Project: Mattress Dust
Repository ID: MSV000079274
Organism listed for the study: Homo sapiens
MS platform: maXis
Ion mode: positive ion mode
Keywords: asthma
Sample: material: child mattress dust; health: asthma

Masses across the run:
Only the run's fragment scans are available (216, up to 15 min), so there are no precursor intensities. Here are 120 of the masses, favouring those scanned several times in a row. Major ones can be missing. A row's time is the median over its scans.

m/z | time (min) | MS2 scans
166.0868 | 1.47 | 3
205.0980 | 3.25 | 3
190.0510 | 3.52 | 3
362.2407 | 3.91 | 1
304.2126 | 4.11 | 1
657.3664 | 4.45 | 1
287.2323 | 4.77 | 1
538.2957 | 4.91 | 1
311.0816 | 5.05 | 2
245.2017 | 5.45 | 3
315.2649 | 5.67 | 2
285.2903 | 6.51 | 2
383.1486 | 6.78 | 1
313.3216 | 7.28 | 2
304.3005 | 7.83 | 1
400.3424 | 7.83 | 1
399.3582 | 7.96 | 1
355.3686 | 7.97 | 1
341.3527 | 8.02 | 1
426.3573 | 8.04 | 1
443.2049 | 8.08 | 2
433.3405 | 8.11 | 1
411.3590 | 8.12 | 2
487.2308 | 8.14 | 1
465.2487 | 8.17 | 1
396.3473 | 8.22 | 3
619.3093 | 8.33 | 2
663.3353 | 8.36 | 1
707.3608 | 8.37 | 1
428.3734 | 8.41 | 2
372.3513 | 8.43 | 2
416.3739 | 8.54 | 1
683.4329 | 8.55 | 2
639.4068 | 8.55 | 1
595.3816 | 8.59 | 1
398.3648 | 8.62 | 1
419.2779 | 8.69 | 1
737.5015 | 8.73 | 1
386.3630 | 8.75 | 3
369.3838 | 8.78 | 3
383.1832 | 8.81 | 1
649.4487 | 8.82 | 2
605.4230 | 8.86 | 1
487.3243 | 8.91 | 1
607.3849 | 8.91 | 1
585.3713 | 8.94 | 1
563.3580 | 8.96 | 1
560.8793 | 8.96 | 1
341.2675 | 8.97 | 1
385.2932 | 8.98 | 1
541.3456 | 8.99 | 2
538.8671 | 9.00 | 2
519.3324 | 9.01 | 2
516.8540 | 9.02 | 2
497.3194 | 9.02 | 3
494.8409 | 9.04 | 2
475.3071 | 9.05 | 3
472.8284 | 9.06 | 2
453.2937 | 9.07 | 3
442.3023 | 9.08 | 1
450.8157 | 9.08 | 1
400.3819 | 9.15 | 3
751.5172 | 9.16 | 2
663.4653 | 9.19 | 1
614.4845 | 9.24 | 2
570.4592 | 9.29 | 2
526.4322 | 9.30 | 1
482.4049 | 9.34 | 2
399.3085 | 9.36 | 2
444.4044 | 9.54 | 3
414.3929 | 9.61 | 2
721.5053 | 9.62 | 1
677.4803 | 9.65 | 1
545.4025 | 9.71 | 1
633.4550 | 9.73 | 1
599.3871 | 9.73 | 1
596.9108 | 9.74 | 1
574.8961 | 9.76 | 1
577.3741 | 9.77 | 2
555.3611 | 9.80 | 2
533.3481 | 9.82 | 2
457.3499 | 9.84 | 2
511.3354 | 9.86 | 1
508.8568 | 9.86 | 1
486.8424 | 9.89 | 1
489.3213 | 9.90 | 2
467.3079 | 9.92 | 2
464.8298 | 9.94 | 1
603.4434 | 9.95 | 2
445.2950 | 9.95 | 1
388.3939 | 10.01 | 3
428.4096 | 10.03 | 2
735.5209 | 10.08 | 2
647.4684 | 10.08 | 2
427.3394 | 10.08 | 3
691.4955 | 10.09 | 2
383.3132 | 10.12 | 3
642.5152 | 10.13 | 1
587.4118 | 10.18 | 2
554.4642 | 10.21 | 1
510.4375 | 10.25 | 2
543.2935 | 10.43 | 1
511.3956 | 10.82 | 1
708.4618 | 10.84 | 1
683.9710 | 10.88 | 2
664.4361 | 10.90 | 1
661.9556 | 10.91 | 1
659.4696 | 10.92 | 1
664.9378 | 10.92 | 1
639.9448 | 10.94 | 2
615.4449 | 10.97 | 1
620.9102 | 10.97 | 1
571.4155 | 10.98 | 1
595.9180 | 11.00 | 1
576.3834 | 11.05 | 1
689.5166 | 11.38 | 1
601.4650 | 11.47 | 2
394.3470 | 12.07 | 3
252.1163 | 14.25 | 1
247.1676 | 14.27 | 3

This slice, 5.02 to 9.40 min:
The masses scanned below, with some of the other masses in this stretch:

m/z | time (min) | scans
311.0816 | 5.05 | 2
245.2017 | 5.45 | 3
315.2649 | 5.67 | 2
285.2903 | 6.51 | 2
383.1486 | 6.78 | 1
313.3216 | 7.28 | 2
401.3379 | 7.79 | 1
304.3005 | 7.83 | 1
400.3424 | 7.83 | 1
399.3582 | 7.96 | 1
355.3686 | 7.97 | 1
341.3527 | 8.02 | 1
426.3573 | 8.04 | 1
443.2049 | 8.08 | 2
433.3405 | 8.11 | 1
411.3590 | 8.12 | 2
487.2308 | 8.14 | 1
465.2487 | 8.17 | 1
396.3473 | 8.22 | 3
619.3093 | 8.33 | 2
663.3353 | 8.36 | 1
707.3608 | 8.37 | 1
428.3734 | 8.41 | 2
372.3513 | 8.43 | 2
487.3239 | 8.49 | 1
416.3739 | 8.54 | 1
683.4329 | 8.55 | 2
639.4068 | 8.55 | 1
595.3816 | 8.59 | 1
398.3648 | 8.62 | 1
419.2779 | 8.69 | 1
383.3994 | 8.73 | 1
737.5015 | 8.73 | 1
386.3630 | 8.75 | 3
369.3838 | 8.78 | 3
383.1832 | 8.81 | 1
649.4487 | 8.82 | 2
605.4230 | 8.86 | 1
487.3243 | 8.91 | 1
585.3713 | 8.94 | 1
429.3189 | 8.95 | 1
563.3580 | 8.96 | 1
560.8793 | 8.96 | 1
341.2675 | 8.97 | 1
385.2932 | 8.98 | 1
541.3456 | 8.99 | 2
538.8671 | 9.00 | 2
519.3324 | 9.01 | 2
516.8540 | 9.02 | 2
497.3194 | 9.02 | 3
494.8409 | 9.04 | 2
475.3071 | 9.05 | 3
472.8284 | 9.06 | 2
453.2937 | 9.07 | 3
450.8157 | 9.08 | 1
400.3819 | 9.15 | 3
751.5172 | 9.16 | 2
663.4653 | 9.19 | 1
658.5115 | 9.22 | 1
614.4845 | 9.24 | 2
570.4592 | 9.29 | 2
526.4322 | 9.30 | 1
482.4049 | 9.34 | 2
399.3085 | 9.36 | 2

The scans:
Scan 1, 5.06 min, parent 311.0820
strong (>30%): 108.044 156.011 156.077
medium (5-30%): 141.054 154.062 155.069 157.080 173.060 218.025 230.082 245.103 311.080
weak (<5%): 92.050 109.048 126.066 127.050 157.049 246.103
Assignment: Likely Sulfadimethoxine, COc1cc(NS(=O)(=O)c2ccc(N)cc2)nc(OC)n1 (C12H14N4O4S, [M+H]+). Confidence 0.78. Likely class: Benzene and substituted derivatives.
Assigned peaks: m/z 108.044 C6H6NO+; m/z 141.054 C7H9O3+ loss of C5H6N4OS; m/z 154.062 C6H8N3O2+ loss of C6H7NO2S; m/z 156.011 C6H6NO2S+ loss of C6H9N3O2; m/z 156.077 C6H10N3O2+ loss of C6H5NO2S; m/z 245.103 C12H13N4O2+ loss of H2O2S; m/z 311.080 C12H15N4O4S+ precursor
Chance of each structure for C12H14N4O4S [M+H]+: Sulfadimethoxine, COc1cc(NS(=O)(=O)c2ccc(N)cc2)nc(OC)n1, p=0.78; sulphamoprine, COc1cc(OC)nc(NS(=O)(=O)c2ccc(N)cc2)n1, p=0.09; Sulfadoxine, COc1ncnc(NS(=O)(=O)c2ccc(N)cc2)c1OC, p=0.05; other, p=0.08

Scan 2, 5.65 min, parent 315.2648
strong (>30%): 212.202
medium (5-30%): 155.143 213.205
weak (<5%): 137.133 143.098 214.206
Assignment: [M+H]+ of C17H34N2O3; best candidate, uncertain: 2-[3-(decanoylamino)propyl-dimethylazaniumyl]acetate, CCCCCCCCCC(=O)NCCC[N+](C)(C)CC(=O)[O-]. Confidence 0.54.
Assigned peaks: m/z 155.143 C10H19O+ loss of C7H16N2O2; m/z 212.202 C13H26NO+ loss of C4H9NO2
Chance of each structure for C17H34N2O3 [M+H]+: 2-[3-(decanoylamino)propyl-dimethylazaniumyl]acetate, CCCCCCCCCC(=O)NCCC[N+](C)(C)CC(=O)[O-], p=0.54; other, p=0.46

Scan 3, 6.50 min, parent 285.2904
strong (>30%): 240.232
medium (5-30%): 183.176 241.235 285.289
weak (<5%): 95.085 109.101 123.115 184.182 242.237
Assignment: Likely N-[3-(Dimethylamino)propyl]dodecanamide, CCCCCCCCCCCC(=O)NCCCN(C)C or a close isomer (C17H36N2O, [M+H]+). Confidence 0.90. Likely class: Fatty Acyls.
Assigned peaks: m/z 183.176 C12H23O+ loss of C5H14N2; m/z 240.232 C15H30NO+ loss of C2H7N; m/z 285.289 C17H37N2O+ precursor

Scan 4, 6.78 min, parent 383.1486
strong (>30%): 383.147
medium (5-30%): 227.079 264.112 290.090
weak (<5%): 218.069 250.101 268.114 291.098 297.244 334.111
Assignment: Ion formula probably C22H23O6+. This ion alone may not settle the call. Confidence 0.67.

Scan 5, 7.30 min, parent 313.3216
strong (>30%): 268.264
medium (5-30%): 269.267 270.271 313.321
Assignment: Likely N-[3-(dimethylamino)propyl]tetradecanamide, CCCCCCCCCCCCCC(=O)NCCCN(C)C or a close isomer (C19H40N2O, [M+H]+). Confidence 0.81. Likely class: Fatty Acyls.
Assigned peaks: m/z 268.264 C17H34NO+ loss of C2H7N; m/z 313.321 C19H41N2O+ precursor

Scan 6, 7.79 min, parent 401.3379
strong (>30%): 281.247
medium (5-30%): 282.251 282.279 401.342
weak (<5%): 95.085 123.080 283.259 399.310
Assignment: C22H45N2O4+; most likely C22H44N2O4 as [M+H]+. No structure assigned. Confidence 0.71.
Assigned peaks: m/z 281.247 C18H33O2+ loss of C4H12N2O2; m/z 282.279 C18H36NO+ loss of C4H9NO3; m/z 401.342 C22H45N2O4+ precursor
Chance of each structure for C22H44N2O4 [M+H]+: CCCCCCCCCCCCCCCC(=O)NCCN(CCO)CC(=O)O, p=0.46; other, p=0.54

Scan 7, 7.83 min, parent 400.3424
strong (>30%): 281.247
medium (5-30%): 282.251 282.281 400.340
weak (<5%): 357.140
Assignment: Ion formula probably C23H46NO4+. Confidence 0.74.
Assigned peaks: m/z 281.247 C18H33O2+ loss of C5H13NO2; m/z 282.281 C18H36NO+ loss of C5H10O3; m/z 400.340 C23H46NO4+ precursor
Chance of each structure for C23H46NO4 [M]+: 2-[(3S)-3-acetyloxyhexadecanoyl]oxyethyl-trimethylazanium, CCCCCCCCCCCCCC(CC(=O)OCC[N+](C)(C)C)OC(C)=O, p=0.16; other, p=0.84

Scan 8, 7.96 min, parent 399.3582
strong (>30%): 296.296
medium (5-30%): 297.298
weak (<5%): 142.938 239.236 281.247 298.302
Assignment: Likely pendecamaine, CCCCCCCCCCCCCCCC(=O)NCCC[N+](C)(C)CC(=O)[O-] or a close isomer (C23H46N2O3, [M+H]+). Confidence 0.80. Likely class: Carboxylic acids and derivatives.
Assigned peaks: m/z 281.247 C18H33O2+ loss of C5H14N2O; m/z 296.296 C19H38NO+ loss of C4H9NO2

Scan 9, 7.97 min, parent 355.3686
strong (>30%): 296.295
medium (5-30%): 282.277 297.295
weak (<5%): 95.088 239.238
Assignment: C22H47N2O+; most likely C22H47N2O as [M]+. No structure assigned. Confidence 0.84. Likely class: Fatty Acyls.
Assigned peaks: m/z 282.277 C18H36NO+ loss of C4H11N; m/z 296.295 C19H38NO+ loss of C3H9N
Chance of each structure for C22H47N2O [M]+: 3-(hexadecanoylamino)propyl-trimethylazanium, CCCCCCCCCCCCCCCC(=O)NCCC[N+](C)(C)C, p=0.50; other, p=0.50

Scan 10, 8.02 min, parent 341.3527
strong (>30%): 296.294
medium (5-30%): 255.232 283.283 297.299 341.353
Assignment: Ion formula probably C21H45N2O+. Confidence 0.68. Likely class: Fatty Acyls.
Assigned peaks: m/z 296.294 C19H38NO+ loss of C2H7N; m/z 341.353 C21H45N2O+ precursor

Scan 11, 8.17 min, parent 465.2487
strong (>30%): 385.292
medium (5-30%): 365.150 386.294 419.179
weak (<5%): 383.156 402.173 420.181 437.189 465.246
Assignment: [M+Na]+ of C20H42O8S; a weak lead is CCCCCCCCCCCCOCCOCCOCCOCCOS(=O)(=O)O or something close to it. Confidence 0.66.
Assigned peaks: m/z 385.292 C20H42NaO5+ loss of SO3; m/z 465.246 C20H42NaO8S+ precursor

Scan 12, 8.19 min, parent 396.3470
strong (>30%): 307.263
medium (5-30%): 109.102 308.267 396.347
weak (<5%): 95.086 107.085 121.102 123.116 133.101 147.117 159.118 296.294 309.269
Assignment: Ion formula probably C24H46NO3+. Confidence 0.63.
Assigned peaks: m/z 109.102 C8H13+; m/z 121.102 C9H13+; m/z 307.263 C20H35O2+ loss of C4H11NO; m/z 396.347 C24H46NO3+ precursor
Chance of each structure for C24H46NO3 [M]+: CCCCCC=CCC=CCCCCCCCC(=O)OCC[N+](C)(C)CCO (in silico), p=0.16; other, p=0.84

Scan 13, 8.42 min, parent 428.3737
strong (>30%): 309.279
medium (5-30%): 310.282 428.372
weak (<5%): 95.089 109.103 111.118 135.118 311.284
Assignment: [M]+ of C25H50NO4; a weak lead is CCCCCCCCC=CCCCCCCCC(=O)OCC[N+](C)(CCO)CCO or something close to it. Confidence 0.59.
Assigned peaks: m/z 309.279 C20H37O2+ loss of C5H13NO2; m/z 428.372 C25H50NO4+ precursor

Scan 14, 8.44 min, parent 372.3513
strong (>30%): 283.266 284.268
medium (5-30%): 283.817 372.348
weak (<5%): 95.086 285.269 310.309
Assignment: [M]+ of C22H46NO3; a weak lead is 2-hexadecanoyloxyethyl-(2-hydroxyethyl)-dimethylazanium, CCCCCCCCCCCCCCCC(=O)OCC[N+](C)(C)CCO or something close to it. Confidence 0.63. Likely class: Organonitrogen compounds.
Assigned peaks: m/z 283.266 C18H35O2+ loss of C4H11NO; m/z 372.348 C22H46NO3+ precursor

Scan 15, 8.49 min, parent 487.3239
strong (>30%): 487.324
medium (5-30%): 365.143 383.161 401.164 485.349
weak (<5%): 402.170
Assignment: Composition C24H48NaO8+; not identified further. This scan alone may not settle the call.

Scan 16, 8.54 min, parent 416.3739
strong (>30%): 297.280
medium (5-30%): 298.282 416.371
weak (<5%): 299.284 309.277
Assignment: Ion formula probably C24H50NO4+. Confidence 0.75.
Assigned peaks: m/z 297.280 C19H37O2+ loss of C5H13NO2; m/z 416.371 C24H50NO4+ precursor
Chance of each structure for C24H50NO4 [M]+: CCCCCCCCCCCCCCCCC(=O)OCC[N+](C)(CCO)CCO (in silico), p=0.11; other, p=0.89

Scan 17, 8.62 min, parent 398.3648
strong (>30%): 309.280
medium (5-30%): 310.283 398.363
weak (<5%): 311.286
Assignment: [M]+ of C24H48NO3; a weak lead is CCCCCCCCC=CCCCCCCCC(=O)OCC[N+](C)(C)CCO or something close to it. Confidence 0.58. Likely class: Fatty Acyls.
Assigned peaks: m/z 309.280 C20H37O2+ loss of C4H11NO; m/z 398.363 C24H48NO3+ precursor

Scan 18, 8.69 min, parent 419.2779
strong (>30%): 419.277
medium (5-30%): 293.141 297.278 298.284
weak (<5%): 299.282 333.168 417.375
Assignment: Ion formula probably C23H40NaO5+. This ion alone may not settle the call. Confidence 0.62.
Assigned peaks: m/z 297.278 C19H37O2+ loss of C4H3NaO3; m/z 333.168 C17H26NaO5+ loss of C6H14; m/z 419.277 C23H40NaO5+ precursor

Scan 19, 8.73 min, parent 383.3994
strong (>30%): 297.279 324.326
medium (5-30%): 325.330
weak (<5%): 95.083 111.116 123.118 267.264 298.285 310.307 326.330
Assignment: Composition C24H51N2O+; not identified further. Some main peaks are unassigned, so the spectrum may be mixed.

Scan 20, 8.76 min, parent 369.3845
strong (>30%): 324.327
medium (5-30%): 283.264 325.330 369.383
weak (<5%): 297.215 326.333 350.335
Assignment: Likely Stearamidopropyl dimethylamine, CCCCCCCCCCCCCCCCCC(=O)NCCCN(C)C or a close isomer (C23H48N2O, [M+H]+). Confidence 0.80. Likely class: Fatty Acyls.
Assigned peaks: m/z 324.327 C21H42NO+ loss of C2H7N; m/z 369.383 C23H49N2O+ precursor

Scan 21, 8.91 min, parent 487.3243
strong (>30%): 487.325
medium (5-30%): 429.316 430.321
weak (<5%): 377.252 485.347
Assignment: Likely 3,6,9,12,15,18-Hexaoxatriacontanoic acid, CCCCCCCCCCCCOCCOCCOCCOCCOCCOCC(=O)O or a close isomer (C24H48O8, [M+Na]+). This scan alone may not settle the call. Confidence 0.70.
Assigned peaks: m/z 377.252 C19H37O7+ loss of C5H11NaO; m/z 487.325 C24H48NaO8+ precursor

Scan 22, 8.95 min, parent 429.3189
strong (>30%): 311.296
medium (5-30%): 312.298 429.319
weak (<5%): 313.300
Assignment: Likely Laureth-5, CCCCCCCCCCCCOCCOCCOCCOCCOCCO or a close isomer (C22H46O6, [M+Na]+). This ion alone may not settle the call. Confidence 0.71.
Assigned peaks: m/z 311.296 C20H39O2+; m/z 429.319 C22H46NaO6+ precursor

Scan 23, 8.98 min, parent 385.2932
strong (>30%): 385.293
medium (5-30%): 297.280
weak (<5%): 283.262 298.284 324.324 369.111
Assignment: Ranked ion formulas (unconfirmed): C22H41O5+, score 0.42. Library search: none.

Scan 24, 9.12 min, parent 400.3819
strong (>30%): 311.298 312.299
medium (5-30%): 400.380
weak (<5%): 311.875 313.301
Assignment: [M]+ of C24H50NO3; a weak lead is 2-hydroxyethyl-dimethyl-(2-octadecanoyloxyethyl)azanium, CCCCCCCCCCCCCCCCCC(=O)OCC[N+](C)(C)CCO or something close to it. Confidence 0.59.
Assigned peaks: m/z 311.298 C20H39O2+ loss of C4H11NO; m/z 400.380 C24H50NO3+ precursor

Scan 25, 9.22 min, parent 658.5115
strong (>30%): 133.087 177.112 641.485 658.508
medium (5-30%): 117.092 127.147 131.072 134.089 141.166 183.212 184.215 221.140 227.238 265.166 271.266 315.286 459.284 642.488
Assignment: [M+NH4]+ of C33H68O11; a weak lead is C13-Alcohol-10-ethoxylate, CCCCCCCCCCCCCOCCOCCOCCOCCOCCOCCOCCOCCOCCOCCO or something close to it. Confidence 0.52. Likely class: Organooxygen compounds.
Assigned peaks: m/z 117.092 C6H13O2+; m/z 127.147 C9H19+; m/z 133.087 C6H13O3+; m/z 177.112 C8H17O4+; m/z 183.212 C13H27+; m/z 221.140 C10H21O5+; m/z 227.238 C15H31O+; m/z 265.166 C12H25O6+; m/z 271.266 C17H35O2+; m/z 315.286 C19H39O3+; m/z 459.284 C20H43O11+ loss of C13H29N; m/z 641.485 C33H69O11+ loss of NH3; m/z 658.508 C33H72NO11+ precursor
Chance of each structure for C33H68O11 [M+NH4]+: C13-Alcohol-10-ethoxylate, CCCCCCCCCCCCCOCCOCCOCCOCCOCCOCCOCCOCCOCCOCCO, p=0.41; CC(C)CCCCCCCCCCOCCOCCOCCOCCOCCOCCOCCOCCOCCOCCO, p=0.04; other, p=0.55

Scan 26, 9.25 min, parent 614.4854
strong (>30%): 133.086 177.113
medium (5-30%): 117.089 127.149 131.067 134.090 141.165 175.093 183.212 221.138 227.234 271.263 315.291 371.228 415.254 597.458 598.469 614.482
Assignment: C31H68NO10+; most likely C31H64O10 as [M+NH4]+. No structure assigned. Confidence 0.88. Likely class: Organooxygen compounds.
Assigned peaks: m/z 117.089 C6H13O2+; m/z 127.149 C9H19+; m/z 133.086 C6H13O3+; m/z 141.165 C10H21+; m/z 177.113 C8H17O4+; m/z 183.212 C13H27+; m/z 221.138 C10H21O5+; m/z 227.234 C15H31O+; m/z 271.263 C17H35O2+; m/z 315.291 C19H39O3+; m/z 371.228 C16H35O9+; m/z 415.254 C18H39O10+ loss of C13H29N; m/z 597.458 C31H65O10+ loss of NH3; m/z 614.482 C31H68NO10+ precursor
Chance of each structure for C31H64O10 [M+NH4]+: CCCCCCCCCCCCCOCCOCCOCCOCCOCCOCCOCCOCCOCCO, p=0.36; CC(C)CCCCCCCCCCOCCOCCOCCOCCOCCOCCOCCOCCOCCO, p=0.06; CCCCCCCCCCC(C)COCCOCCOCCOCCOCCOCCOCCOCCOCCO, p=0.04; other, p=0.54

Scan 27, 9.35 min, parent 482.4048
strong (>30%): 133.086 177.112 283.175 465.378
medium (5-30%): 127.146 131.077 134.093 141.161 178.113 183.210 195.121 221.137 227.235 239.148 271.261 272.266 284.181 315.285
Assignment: C25H56NO7+; most likely C25H52O7 as [M+NH4]+. No structure assigned. Confidence 0.86.
Assigned peaks: m/z 127.146 C9H19+; m/z 183.210 C13H27+; m/z 195.121 C8H19O5+; m/z 227.235 C15H31O+; m/z 239.148 C10H23O6+; m/z 283.175 C12H27O7+ loss of C13H29N; m/z 465.378 C25H53O7+ loss of NH3
Chance of each structure for C25H52O7 [M+NH4]+: CCCCCCCCCCCCCOCCOCCOCCOCCOCCOCCO, p=0.24; CCCCCCCCCCCC(C)OCCOCCOCCOCCOCCOCCO (in silico), p=0.08; other, p=0.68

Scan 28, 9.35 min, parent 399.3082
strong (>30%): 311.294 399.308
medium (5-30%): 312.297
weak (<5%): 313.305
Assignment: [M+Na]+ of C21H44O5; a weak lead is 2-[2-[2-(2-tridecan-7-yloxyethoxy)ethoxy]ethoxy]ethanol, CCCCCCC(CCCCCC)OCCOCCOCCOCCO or something close to it. Confidence 0.52. Likely class: Organooxygen compounds. This ion alone may not settle the call.
Assigned peaks: m/z 311.294 C20H39O2+; m/z 399.308 C21H44NaO5+ precursor

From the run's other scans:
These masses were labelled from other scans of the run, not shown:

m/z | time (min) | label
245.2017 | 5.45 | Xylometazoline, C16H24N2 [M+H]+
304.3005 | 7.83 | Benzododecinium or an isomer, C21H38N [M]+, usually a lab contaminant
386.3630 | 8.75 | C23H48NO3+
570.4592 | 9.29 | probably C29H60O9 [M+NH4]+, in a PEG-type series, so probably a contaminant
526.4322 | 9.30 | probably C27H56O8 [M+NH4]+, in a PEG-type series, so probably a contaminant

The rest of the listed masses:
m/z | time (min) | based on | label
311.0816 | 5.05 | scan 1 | likely Sulfadimethoxine, C12H14N4O4S [M+H]+, often an added standard
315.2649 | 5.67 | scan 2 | tentatively 2-[3-(decanoylamino)propyl-dimethylazaniumyl]acetate, C17H34N2O3 [M+H]+, usually a lab contaminant
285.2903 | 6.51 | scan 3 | likely N-[3-(Dimethylamino)propyl]dodecanamide or an isomer, C17H36N2O [M+H]+, usually a lab contaminant
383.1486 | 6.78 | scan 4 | tentatively C22H23O6+
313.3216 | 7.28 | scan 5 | likely N-[3-(dimethylamino)propyl]tetradecanamide or an isomer, C19H40N2O [M+H]+, usually a lab contaminant
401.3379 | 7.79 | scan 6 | probably C22H44N2O4 [M+H]+
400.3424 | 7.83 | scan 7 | tentatively C23H46NO4+
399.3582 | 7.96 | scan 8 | likely pendecamaine or an isomer, C23H46N2O3 [M+H]+, usually a lab contaminant
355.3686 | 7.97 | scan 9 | probably C22H47N2O [M]+
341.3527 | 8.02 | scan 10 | tentatively C21H45N2O+
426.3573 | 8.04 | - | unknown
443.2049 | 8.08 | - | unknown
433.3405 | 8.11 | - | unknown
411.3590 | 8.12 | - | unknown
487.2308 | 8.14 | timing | probably [M+2Na-H]+ of the molecule that gives 465.2487 (tentatively CCCCCCCCCCCCOCCOCCOCCOCCOS(=O)(=O)O or an isomer), usually a lab contaminant
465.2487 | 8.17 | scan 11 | tentatively CCCCCCCCCCCCOCCOCCOCCOCCOS(=O)(=O)O or an isomer, C20H42O8S [M+Na]+, usually a lab contaminant
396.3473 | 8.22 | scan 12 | tentatively C24H46NO3+
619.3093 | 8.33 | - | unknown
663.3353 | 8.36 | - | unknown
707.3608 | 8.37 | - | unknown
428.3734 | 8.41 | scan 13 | tentatively CCCCCCCCC=CCCCCCCCC(=O)OCC[N+](C)(CCO)CCO or an isomer, C25H50NO4 [M]+, usually a lab contaminant
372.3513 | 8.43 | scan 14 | tentatively 2-hexadecanoyloxyethyl-(2-hydroxyethyl)-dimethylazanium or an isomer, C22H46NO3 [M]+
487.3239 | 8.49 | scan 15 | probably C24H48NaO8+
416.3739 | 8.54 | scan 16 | tentatively C24H50NO4+
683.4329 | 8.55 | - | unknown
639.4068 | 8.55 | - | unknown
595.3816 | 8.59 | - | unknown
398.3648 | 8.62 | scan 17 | tentatively CCCCCCCCC=CCCCCCCCC(=O)OCC[N+](C)(C)CCO or an isomer, C24H48NO3 [M]+, usually a lab contaminant
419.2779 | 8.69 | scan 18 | tentatively C23H40NaO5+
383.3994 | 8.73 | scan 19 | probably C24H51N2O+ (the spectrum may be mixed)
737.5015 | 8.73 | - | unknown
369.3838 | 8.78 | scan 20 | likely Stearamidopropyl dimethylamine or an isomer, C23H48N2O [M+H]+, usually a lab contaminant
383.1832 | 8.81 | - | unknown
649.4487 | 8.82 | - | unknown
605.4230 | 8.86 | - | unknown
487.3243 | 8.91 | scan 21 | likely 3,6,9,12,15,18-Hexaoxatriacontanoic acid or an isomer, C24H48O8 [M+Na]+, usually a lab contaminant
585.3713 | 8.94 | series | probably an ethoxylated polymer, in a series 44.026 Da apart in neutral mass
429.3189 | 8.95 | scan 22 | likely Laureth-5 or an isomer, C22H46O6 [M+Na]+, usually a lab contaminant
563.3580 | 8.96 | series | probably an ethoxylated polymer, in a series 44.026 Da apart in neutral mass
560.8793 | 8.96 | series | probably an ethoxylated polymer, in a series 44.026 Da apart in neutral mass
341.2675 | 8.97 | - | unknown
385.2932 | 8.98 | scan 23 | unknown
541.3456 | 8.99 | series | probably an ethoxylated polymer, in a series 44.026 Da apart in neutral mass
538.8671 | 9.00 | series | probably an ethoxylated polymer, in a series 44.026 Da apart in neutral mass
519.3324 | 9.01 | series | probably an ethoxylated polymer, in a series 44.026 Da apart in neutral mass
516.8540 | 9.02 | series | probably an ethoxylated polymer, in a series 44.026 Da apart in neutral mass
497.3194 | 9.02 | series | probably an ethoxylated polymer, in a series 44.026 Da apart in neutral mass
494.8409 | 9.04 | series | probably an ethoxylated polymer, in a series 44.026 Da apart in neutral mass
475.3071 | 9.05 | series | probably an ethoxylated polymer, in a series 44.026 Da apart in neutral mass
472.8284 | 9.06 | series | probably an ethoxylated polymer, in a series 44.026 Da apart in neutral mass
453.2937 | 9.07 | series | probably an ethoxylated polymer, in a series 44.026 Da apart in neutral mass
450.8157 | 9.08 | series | probably an ethoxylated polymer, in a series 44.026 Da apart in neutral mass
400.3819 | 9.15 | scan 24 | tentatively 2-hydroxyethyl-dimethyl-(2-octadecanoyloxyethyl)azanium or an isomer, C24H50NO3 [M]+, usually a lab contaminant
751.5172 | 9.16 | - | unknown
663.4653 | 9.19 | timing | probably [M+Na]+ of the molecule that gives 658.5115 (tentatively C13-Alcohol-10-ethoxylate or an isomer), usually a lab contaminant
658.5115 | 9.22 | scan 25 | tentatively C13-Alcohol-10-ethoxylate or an isomer, C33H68O11 [M+NH4]+, usually a lab contaminant
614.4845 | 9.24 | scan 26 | probably C31H64O10 [M+NH4]+, in a PEG-type series, so probably a contaminant
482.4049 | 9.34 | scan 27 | probably C25H52O7 [M+NH4]+, in a PEG-type series, so probably a contaminant
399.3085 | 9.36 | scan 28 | tentatively 2-[2-[2-(2-tridecan-7-yloxyethoxy)ethoxy]ethoxy]ethanol or an isomer, C21H44O5 [M+Na]+, usually a lab contaminant

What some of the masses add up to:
- At 8.17 min, 2 masses probably come from one molecule, tentatively CCCCCCCCCCCCOCCOCCOCCOCCOS(=O)(=O)O or an isomer (C20H42O8S), usually a lab contaminant: 465.2487 [M+Na]+ and 487.2308 [M+2Na-H]+.
- At 9.22 min, 2 masses probably come from one molecule, tentatively C13-Alcohol-10-ethoxylate or an isomer (C33H68O11), usually a lab contaminant: 658.5115 [M+NH4]+ and 663.4653 [M+Na]+.